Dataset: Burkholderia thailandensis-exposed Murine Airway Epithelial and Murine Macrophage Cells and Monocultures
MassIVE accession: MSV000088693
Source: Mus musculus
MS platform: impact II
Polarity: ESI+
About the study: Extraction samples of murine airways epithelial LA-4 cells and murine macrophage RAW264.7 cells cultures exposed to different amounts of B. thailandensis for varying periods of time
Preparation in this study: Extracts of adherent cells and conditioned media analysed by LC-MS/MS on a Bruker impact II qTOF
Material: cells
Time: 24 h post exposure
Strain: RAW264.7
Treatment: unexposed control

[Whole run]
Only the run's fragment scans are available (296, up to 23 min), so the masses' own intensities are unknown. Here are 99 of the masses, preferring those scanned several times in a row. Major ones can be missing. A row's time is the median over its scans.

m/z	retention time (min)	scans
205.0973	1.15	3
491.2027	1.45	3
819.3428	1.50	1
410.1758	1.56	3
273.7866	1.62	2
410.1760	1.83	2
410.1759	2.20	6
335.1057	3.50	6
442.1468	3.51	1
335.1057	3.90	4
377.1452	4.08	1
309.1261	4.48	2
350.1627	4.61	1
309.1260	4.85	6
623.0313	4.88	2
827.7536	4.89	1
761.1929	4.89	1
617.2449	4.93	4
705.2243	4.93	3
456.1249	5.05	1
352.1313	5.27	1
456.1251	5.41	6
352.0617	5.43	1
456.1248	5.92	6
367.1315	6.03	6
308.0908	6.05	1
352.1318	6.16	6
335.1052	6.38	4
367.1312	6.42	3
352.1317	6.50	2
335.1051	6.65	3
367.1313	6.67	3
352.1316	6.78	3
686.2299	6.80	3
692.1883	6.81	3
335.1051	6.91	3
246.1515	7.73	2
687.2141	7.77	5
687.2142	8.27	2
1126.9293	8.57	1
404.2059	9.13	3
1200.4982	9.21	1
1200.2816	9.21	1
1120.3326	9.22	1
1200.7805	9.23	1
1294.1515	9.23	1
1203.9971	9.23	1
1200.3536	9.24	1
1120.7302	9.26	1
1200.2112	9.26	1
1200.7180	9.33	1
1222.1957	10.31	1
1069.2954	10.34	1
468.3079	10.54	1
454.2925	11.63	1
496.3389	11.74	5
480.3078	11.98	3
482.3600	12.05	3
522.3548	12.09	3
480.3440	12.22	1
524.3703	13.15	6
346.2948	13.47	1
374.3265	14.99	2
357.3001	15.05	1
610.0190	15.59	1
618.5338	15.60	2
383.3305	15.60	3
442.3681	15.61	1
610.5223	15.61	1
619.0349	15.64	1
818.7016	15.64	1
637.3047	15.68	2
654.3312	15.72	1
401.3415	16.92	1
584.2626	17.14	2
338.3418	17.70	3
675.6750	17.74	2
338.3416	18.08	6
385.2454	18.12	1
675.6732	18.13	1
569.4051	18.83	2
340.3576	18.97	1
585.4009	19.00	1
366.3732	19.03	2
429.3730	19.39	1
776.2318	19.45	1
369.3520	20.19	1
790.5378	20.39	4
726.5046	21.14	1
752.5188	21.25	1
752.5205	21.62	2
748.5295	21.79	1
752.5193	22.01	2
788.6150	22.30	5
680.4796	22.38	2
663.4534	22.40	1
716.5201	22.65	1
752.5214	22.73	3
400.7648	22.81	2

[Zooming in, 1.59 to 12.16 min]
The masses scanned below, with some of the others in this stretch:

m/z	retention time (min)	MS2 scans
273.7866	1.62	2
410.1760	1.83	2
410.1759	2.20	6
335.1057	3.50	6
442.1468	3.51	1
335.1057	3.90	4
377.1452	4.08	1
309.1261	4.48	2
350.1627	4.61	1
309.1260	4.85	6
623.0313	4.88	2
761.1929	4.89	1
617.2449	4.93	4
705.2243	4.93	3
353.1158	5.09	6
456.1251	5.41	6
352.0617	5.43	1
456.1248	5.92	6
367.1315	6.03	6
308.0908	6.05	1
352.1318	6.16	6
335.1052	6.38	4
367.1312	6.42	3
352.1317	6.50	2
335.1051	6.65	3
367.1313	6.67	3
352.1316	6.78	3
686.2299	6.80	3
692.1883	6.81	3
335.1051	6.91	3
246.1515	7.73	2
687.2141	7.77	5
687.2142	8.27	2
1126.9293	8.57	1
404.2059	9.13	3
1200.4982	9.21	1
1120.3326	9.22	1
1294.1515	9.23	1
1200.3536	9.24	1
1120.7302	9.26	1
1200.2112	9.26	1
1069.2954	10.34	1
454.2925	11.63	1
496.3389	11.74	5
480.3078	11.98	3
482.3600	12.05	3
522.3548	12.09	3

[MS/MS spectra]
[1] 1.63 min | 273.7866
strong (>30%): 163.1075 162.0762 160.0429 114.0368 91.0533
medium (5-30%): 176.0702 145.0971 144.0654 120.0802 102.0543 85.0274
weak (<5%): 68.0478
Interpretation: Unassigned.

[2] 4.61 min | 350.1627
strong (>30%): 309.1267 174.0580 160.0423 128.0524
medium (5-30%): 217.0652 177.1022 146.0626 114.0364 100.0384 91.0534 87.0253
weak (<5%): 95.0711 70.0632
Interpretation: Small ions: 100.0384 C4H6NO2+, 91.0534 C7H7+.

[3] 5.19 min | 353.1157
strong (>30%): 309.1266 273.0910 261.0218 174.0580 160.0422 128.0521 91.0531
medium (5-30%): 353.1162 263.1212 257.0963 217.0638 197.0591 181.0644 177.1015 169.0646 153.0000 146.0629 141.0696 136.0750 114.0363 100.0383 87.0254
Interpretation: Likely formula C16H20N2O5S ([M+H]+, ion C16H21N2O5S+). Likely class: Carboxylic acids and derivatives.
Candidates for C16H20N2O5S [M+H]+, with the chance of each:
  Benzylpenicilloic acid, CC1(C)SC(C(NC(=O)Cc2ccccc2)C(=O)O)NC1C(=O)O, p=0.47
  CC1(C)C(C(=O)O)N2C(=O)C(NC(=O)Cc3ccccc3)C2[SH]1O, p=0.13
  CC1(C)SCC(NC(=O)OCc2ccccc2)C(=O)NC1C(=O)O, p=0.04
  not listed, p=0.36
Fragment ions:
  87.0254 C4H7S+
  91.0531 C7H7+
  100.0383 C4H6NO2+
  114.0363 C5H8NS+
  128.0521 C6H10NS+
  136.0750 C8H10NO+
  141.0696 C11H9+
  146.0629 C6H12NOS+
  153.0000 C7H5O2S+
  160.0422 C6H10NO2S+
  169.0646 C12H9O+
  174.0580 C7H12NO2S+
  177.1015 C10H13N2O+
  181.0644 C13H9O+
  197.0591 C13H9O2+
  217.0638 C8H13N2O3S+
  353.1162 precursor

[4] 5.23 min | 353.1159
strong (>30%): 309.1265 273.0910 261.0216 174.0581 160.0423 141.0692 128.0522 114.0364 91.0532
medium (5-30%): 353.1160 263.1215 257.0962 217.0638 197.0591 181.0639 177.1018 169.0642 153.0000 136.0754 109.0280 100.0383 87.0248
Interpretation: Likely formula C16H20N2O5S ([M+H]+, ion C16H21N2O5S+). Likely class: Carboxylic acids and derivatives.
Candidates for C16H20N2O5S [M+H]+, with the chance of each:
  Benzylpenicilloic acid, CC1(C)SC(C(NC(=O)Cc2ccccc2)C(=O)O)NC1C(=O)O, p=0.47
  CC1(C)C(C(=O)O)N2C(=O)C(NC(=O)Cc3ccccc3)C2[SH]1O, p=0.13
  CC1(C)SCC(NC(=O)OCc2ccccc2)C(=O)NC1C(=O)O, p=0.04
  not listed, p=0.36
Fragment ions:
  87.0248 C4H7S+
  91.0532 C7H7+
  100.0383 C4H6NO2+
  109.0280 C6H5O2+
  114.0364 C5H8NS+
  128.0522 C6H10NS+
  136.0754 C8H10NO+
  141.0692 C11H9+
  153.0000 C7H5O2S+
  160.0423 C6H10NO2S+
  169.0642 C12H9O+
  174.0581 C7H12NO2S+
  177.1018 C10H13N2O+
  197.0591 C13H9O2+
  217.0638 C8H13N2O3S+
  353.1160 precursor

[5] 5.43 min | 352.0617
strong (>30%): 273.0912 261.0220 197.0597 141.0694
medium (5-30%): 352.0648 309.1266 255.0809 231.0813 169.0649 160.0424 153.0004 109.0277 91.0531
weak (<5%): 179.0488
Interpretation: Small ions: 141.0694 C11H9+, 109.0277 C6H5O2+, 91.0531 C7H7+.

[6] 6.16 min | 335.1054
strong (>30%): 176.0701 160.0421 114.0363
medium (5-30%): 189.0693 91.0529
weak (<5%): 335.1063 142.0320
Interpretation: Neutral formula C16H18N2O4S ([M+H]+); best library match Penicillin G, SMILES N(C(=O)Cc1ccccc1)C1C(=O)N2C1SC(C)(C)C2C(=O)O.
Fragment ions:
  91.0529 C7H7+ benzyl/tropylium
  114.0363 C5H8NS+
  142.0320 C6H8NOS+
  160.0421 C6H10NO2S+
  176.0701 C10H10NO2+
  189.0693 C15H9+
  335.1063 precursor

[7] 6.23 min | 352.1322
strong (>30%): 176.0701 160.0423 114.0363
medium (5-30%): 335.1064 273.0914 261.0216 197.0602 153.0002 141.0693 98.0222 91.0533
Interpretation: Putatively Penicillin G (C16H18N2O4S, [M+NH4]+): CC1(C)SC2C(NC(=O)Cc3ccccc3)C(=O)N2C1C(=O)O.
Fragment ions:
  91.0533 C7H7+ benzyl/tropylium
  98.0222 C4H4NO2+
  114.0363 C5H8NS+
  160.0423 C6H10NO2S+
  176.0701 C10H10NO2+

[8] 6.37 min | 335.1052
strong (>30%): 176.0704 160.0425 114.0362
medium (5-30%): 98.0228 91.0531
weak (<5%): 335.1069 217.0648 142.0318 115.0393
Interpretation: Ion formula C16H19N2O4S+; adduct and structure open. Likely class: Peptidomimetics.
Fragment ions:
  91.0531 C7H7+
  98.0228 C4H4NO2+
  114.0362 C5H8NS+
  160.0425 C6H10NO2S+
  176.0704 C10H10NO2+
  335.1069 precursor

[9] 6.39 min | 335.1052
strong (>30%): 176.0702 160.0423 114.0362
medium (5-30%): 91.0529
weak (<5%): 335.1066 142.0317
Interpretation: Neutral formula C16H18N2O4S ([M+H]+); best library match Penicillin G, SMILES CC1(C)SC2C(NC(=O)Cc3ccccc3)C(=O)N2C1C(=O)O.
Fragment ions:
  91.0529 C7H7+ benzyl/tropylium
  114.0362 C5H8NS+
  142.0317 C6H8NOS+
  160.0423 C6H10NO2S+
  176.0702 C10H10NO2+
  335.1066 precursor

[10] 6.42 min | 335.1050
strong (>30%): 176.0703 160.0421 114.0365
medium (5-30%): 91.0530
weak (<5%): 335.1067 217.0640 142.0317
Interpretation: [M+H]+, C16H18N2O4S, CC1(C)SC2C(NC(=O)Cc3ccccc3)C(=O)N2C1C(=O)O, Penicillin G [level 2].
Fragment ions:
  91.0530 C7H7+ benzyl/tropylium
  114.0365 C5H8NS+
  142.0317 C6H8NOS+
  160.0421 C6H10NO2S+
  176.0703 C10H10NO2+
  335.1067 precursor

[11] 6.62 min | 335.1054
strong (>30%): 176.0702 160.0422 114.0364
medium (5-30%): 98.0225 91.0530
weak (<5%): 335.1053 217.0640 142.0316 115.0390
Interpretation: Penicillin G, C16H18N2O4S, [M+H]+, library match (level 2). SMILES S1C2C(NC(=O)Cc3ccccc3)C(=O)N2C(C(=O)O)C1(C)C. Class: Organic acids and derivatives > Carboxylic acids and derivatives.
Fragment ions:
  91.0530 C7H7+ benzyl/tropylium
  98.0225 C4H4NO2+
  114.0364 C5H8NS+
  142.0316 C6H8NOS+
  160.0422 C6H10NO2S+
  176.0702 C10H10NO2+
  335.1053 precursor

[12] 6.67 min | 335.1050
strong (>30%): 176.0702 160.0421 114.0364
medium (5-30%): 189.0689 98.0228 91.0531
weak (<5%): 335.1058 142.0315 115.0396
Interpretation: C16H18N2O4S, seen as [M+H]+. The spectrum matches Penicillin G, CC1(C)SC2C(NC(=O)Cc3ccccc3)C(=O)N2C1C(=O)O (MSI level 2). Belongs to Carboxylic acids and derivatives.
Fragment ions:
  91.0531 C7H7+ benzyl/tropylium
  98.0228 C4H4NO2+
  114.0364 C5H8NS+
  142.0315 C6H8NOS+
  160.0421 C6H10NO2S+
  176.0702 C10H10NO2+
  335.1058 precursor

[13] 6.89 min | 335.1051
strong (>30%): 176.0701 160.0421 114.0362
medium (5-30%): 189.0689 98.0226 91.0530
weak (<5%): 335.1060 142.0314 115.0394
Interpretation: Neutral formula C16H18N2O4S ([M+H]+); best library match Penicillin G, SMILES CC1(C)SC2C(NC(=O)Cc3ccccc3)C(=O)N2C1C(=O)O. (Organic acids and derivatives > Carboxylic acids and derivatives).
Fragment ions:
  91.0530 C7H7+ benzyl/tropylium
  98.0226 C4H4NO2+
  114.0362 C5H8NS+
  142.0314 C6H8NOS+
  160.0421 C6H10NO2S+
  176.0701 C10H10NO2+
  335.1060 precursor

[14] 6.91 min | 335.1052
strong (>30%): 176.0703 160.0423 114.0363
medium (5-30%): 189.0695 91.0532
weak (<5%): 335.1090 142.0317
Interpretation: Penicillin G, C16H18N2O4S, [M+H]+, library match (level 2). SMILES CC1(C)SC2C(NC(=O)Cc3ccccc3)C(=O)N2C1C(=O)O. Class: Organic acids and derivatives / Carboxylic acids and derivatives.
Fragment ions:
  91.0532 C7H7+ benzyl/tropylium
  114.0363 C5H8NS+
  142.0317 C6H8NOS+
  160.0423 C6H10NO2S+
  176.0703 C10H10NO2+
  189.0695 C15H9+

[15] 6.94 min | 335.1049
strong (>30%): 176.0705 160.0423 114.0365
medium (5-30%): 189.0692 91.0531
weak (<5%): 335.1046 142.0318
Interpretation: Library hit: Penicillin G; C16H18N2O4S; [M+H]+; CC1(C)SC2C(NC(=O)Cc3ccccc3)C(=O)N2C1C(=O)O. Compound class: Organic acids and derivatives > Carboxylic acids and derivatives.
Fragment ions:
  91.0531 C7H7+ benzyl/tropylium
  114.0365 C5H8NS+
  142.0318 C6H8NOS+
  160.0423 C6H10NO2S+
  176.0705 C10H10NO2+
  189.0692 C15H9+
  335.1046 precursor

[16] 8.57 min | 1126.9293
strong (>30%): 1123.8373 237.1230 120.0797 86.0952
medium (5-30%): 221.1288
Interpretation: Small ions: 120.0797 C8H10N+, 86.0952 C5H12N+.

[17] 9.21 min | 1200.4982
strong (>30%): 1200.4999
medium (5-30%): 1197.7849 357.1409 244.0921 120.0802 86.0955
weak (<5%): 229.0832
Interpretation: Small ions: 120.0802 C8H10N+, 86.0955 C5H12N+.

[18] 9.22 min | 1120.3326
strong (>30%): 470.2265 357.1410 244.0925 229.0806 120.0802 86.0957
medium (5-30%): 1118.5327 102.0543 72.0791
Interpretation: Small ions: 120.0802 C8H10N+, 102.0543 C4H8NO2+, 86.0957 C5H12N+.

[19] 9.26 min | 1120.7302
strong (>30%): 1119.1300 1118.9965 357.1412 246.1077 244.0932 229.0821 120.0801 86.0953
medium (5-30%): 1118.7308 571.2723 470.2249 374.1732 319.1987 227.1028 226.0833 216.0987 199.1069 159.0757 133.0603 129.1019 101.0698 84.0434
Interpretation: Small ions: 159.0757 C6H11N2O3+, 129.1019 C6H13N2O+, 120.0801 C8H10N+, 101.0698 C4H9N2O+, 86.0953 C5H12N+, 84.0434 C4H6NO+.

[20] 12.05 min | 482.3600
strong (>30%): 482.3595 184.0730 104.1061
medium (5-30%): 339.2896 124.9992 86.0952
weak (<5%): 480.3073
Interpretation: Probably LPC O-16:0, C24H52NO6P, as [M+H]+.
Fragment ions:
  86.0952 C5H12N+
  104.1061 C5H14NO+
  124.9992 C2H6O4P+
  184.0730 C5H15NO4P+
  482.3595 precursor

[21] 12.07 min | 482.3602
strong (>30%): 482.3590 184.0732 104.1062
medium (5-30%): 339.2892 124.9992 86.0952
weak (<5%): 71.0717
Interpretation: Probably LPC O-16:0, C24H52NO6P, as [M+H]+.
Fragment ions:
  86.0952 C5H12N+
  104.1062 C5H14NO+
  124.9992 C2H6O4P+
  184.0732 C5H15NO4P+
  482.3590 precursor

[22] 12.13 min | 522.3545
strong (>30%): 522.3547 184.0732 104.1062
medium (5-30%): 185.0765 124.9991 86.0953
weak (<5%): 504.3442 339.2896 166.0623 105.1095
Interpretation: Lipid: LPC 18:1 (C26H52NO7P, [M+H]+).
Fragment ions:
  86.0953 C5H12N+
  104.1062 C5H14NO+
  124.9991 C2H6O4P+
  166.0623 C5H13NO3P+
  184.0732 C5H15NO4P+
  522.3547 precursor

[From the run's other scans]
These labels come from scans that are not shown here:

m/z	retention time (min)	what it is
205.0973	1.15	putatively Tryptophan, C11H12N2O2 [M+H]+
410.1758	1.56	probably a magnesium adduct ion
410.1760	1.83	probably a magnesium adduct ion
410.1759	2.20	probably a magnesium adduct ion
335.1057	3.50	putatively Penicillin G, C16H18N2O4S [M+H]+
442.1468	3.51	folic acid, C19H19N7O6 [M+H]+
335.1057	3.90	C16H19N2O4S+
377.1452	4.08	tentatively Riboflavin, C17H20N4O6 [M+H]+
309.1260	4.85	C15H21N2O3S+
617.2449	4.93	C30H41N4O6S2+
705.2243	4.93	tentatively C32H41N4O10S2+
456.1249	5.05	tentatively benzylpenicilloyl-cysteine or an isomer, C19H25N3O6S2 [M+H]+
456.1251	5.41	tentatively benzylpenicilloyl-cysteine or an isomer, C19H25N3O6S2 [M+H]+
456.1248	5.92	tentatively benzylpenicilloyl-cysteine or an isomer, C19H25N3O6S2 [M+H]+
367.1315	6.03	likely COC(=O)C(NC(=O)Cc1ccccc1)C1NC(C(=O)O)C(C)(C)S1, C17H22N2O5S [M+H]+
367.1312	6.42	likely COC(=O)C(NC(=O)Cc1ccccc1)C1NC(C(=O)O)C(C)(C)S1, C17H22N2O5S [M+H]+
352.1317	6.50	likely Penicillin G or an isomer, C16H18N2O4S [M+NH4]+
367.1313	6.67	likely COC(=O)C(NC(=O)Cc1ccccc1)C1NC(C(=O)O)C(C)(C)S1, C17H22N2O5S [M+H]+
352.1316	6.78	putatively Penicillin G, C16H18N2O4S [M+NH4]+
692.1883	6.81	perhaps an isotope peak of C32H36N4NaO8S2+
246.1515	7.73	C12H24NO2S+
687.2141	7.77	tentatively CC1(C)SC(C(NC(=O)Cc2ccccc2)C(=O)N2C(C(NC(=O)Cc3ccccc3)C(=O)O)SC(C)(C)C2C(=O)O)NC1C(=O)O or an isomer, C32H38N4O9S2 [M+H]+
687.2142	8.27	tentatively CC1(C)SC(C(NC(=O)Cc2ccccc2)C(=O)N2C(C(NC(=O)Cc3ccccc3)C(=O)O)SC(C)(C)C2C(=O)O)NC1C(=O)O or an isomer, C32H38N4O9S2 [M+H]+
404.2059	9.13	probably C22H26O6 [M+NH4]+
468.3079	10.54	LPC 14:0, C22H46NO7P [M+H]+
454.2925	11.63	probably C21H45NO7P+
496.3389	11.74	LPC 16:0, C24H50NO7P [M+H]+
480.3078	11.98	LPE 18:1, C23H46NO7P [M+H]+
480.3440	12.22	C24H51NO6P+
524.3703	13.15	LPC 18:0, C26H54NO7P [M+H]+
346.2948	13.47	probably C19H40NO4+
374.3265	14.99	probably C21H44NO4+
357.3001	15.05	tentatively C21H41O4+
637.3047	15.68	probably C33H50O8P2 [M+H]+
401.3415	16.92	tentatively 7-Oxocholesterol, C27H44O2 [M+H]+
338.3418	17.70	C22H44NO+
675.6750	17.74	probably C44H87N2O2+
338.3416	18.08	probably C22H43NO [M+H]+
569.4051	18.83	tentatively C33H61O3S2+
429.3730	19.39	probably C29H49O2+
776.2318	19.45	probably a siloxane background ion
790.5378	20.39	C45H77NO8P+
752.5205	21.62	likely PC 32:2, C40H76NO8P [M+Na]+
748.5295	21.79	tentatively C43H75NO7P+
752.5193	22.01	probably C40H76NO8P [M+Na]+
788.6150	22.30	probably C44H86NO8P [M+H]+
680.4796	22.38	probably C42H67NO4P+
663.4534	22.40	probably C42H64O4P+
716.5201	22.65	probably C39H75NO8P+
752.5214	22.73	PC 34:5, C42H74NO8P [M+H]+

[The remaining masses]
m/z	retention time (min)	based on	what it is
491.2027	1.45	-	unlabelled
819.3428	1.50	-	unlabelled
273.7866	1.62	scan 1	unlabelled
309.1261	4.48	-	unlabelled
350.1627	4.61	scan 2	unlabelled
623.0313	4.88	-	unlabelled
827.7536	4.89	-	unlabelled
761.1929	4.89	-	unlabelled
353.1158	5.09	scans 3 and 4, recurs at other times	probably C16H20N2O5S [M+H]+ (perhaps background, or a peak's tail)
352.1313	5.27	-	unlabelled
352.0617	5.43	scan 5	unlabelled
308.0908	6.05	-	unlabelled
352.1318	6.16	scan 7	putatively Penicillin G, C16H18N2O4S [M+NH4]+
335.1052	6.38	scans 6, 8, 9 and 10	putatively Penicillin G, C16H18N2O4S [M+H]+
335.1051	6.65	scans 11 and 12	putatively Penicillin G, C16H18N2O4S [M+H]+
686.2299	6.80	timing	probably [2M+NH4]+ of the molecule that gives 352.1316 (putatively Penicillin G)
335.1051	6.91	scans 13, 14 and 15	putatively Penicillin G, C16H18N2O4S [M+H]+
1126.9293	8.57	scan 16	unlabelled
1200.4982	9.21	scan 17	unlabelled
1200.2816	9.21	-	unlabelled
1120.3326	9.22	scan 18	unlabelled
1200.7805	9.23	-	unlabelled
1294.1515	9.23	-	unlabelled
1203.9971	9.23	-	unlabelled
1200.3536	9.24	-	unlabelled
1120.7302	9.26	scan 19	unlabelled
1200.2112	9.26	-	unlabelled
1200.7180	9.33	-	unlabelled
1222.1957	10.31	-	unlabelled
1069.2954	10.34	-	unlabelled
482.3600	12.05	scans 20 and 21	likely LPC O-16:0, C24H52NO6P [M+H]+
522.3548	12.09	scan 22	LPC 18:1, C26H52NO7P [M+H]+
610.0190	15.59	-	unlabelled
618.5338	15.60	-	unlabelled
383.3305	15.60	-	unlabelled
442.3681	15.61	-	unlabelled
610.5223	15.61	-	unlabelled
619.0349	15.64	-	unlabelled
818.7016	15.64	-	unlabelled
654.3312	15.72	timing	probably [M+NH4]+ of the molecule that gives 637.3047 (C33H50O8P2)
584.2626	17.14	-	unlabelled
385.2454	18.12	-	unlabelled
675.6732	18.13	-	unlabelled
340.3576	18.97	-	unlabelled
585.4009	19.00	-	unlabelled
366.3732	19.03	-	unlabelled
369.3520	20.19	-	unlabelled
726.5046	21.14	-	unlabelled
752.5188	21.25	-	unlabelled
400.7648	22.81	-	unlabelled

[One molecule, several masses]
- At 6.78 min, 2 masses probably come from one molecule, putatively Penicillin G (C16H18N2O4S): 352.1316 [M+NH4]+ and 686.2299 [2M+NH4]+.
- At 15.68 min, 2 masses probably come from one molecule, C33H50O8P2: 637.3047 [M+H]+ and 654.3312 [M+NH4]+.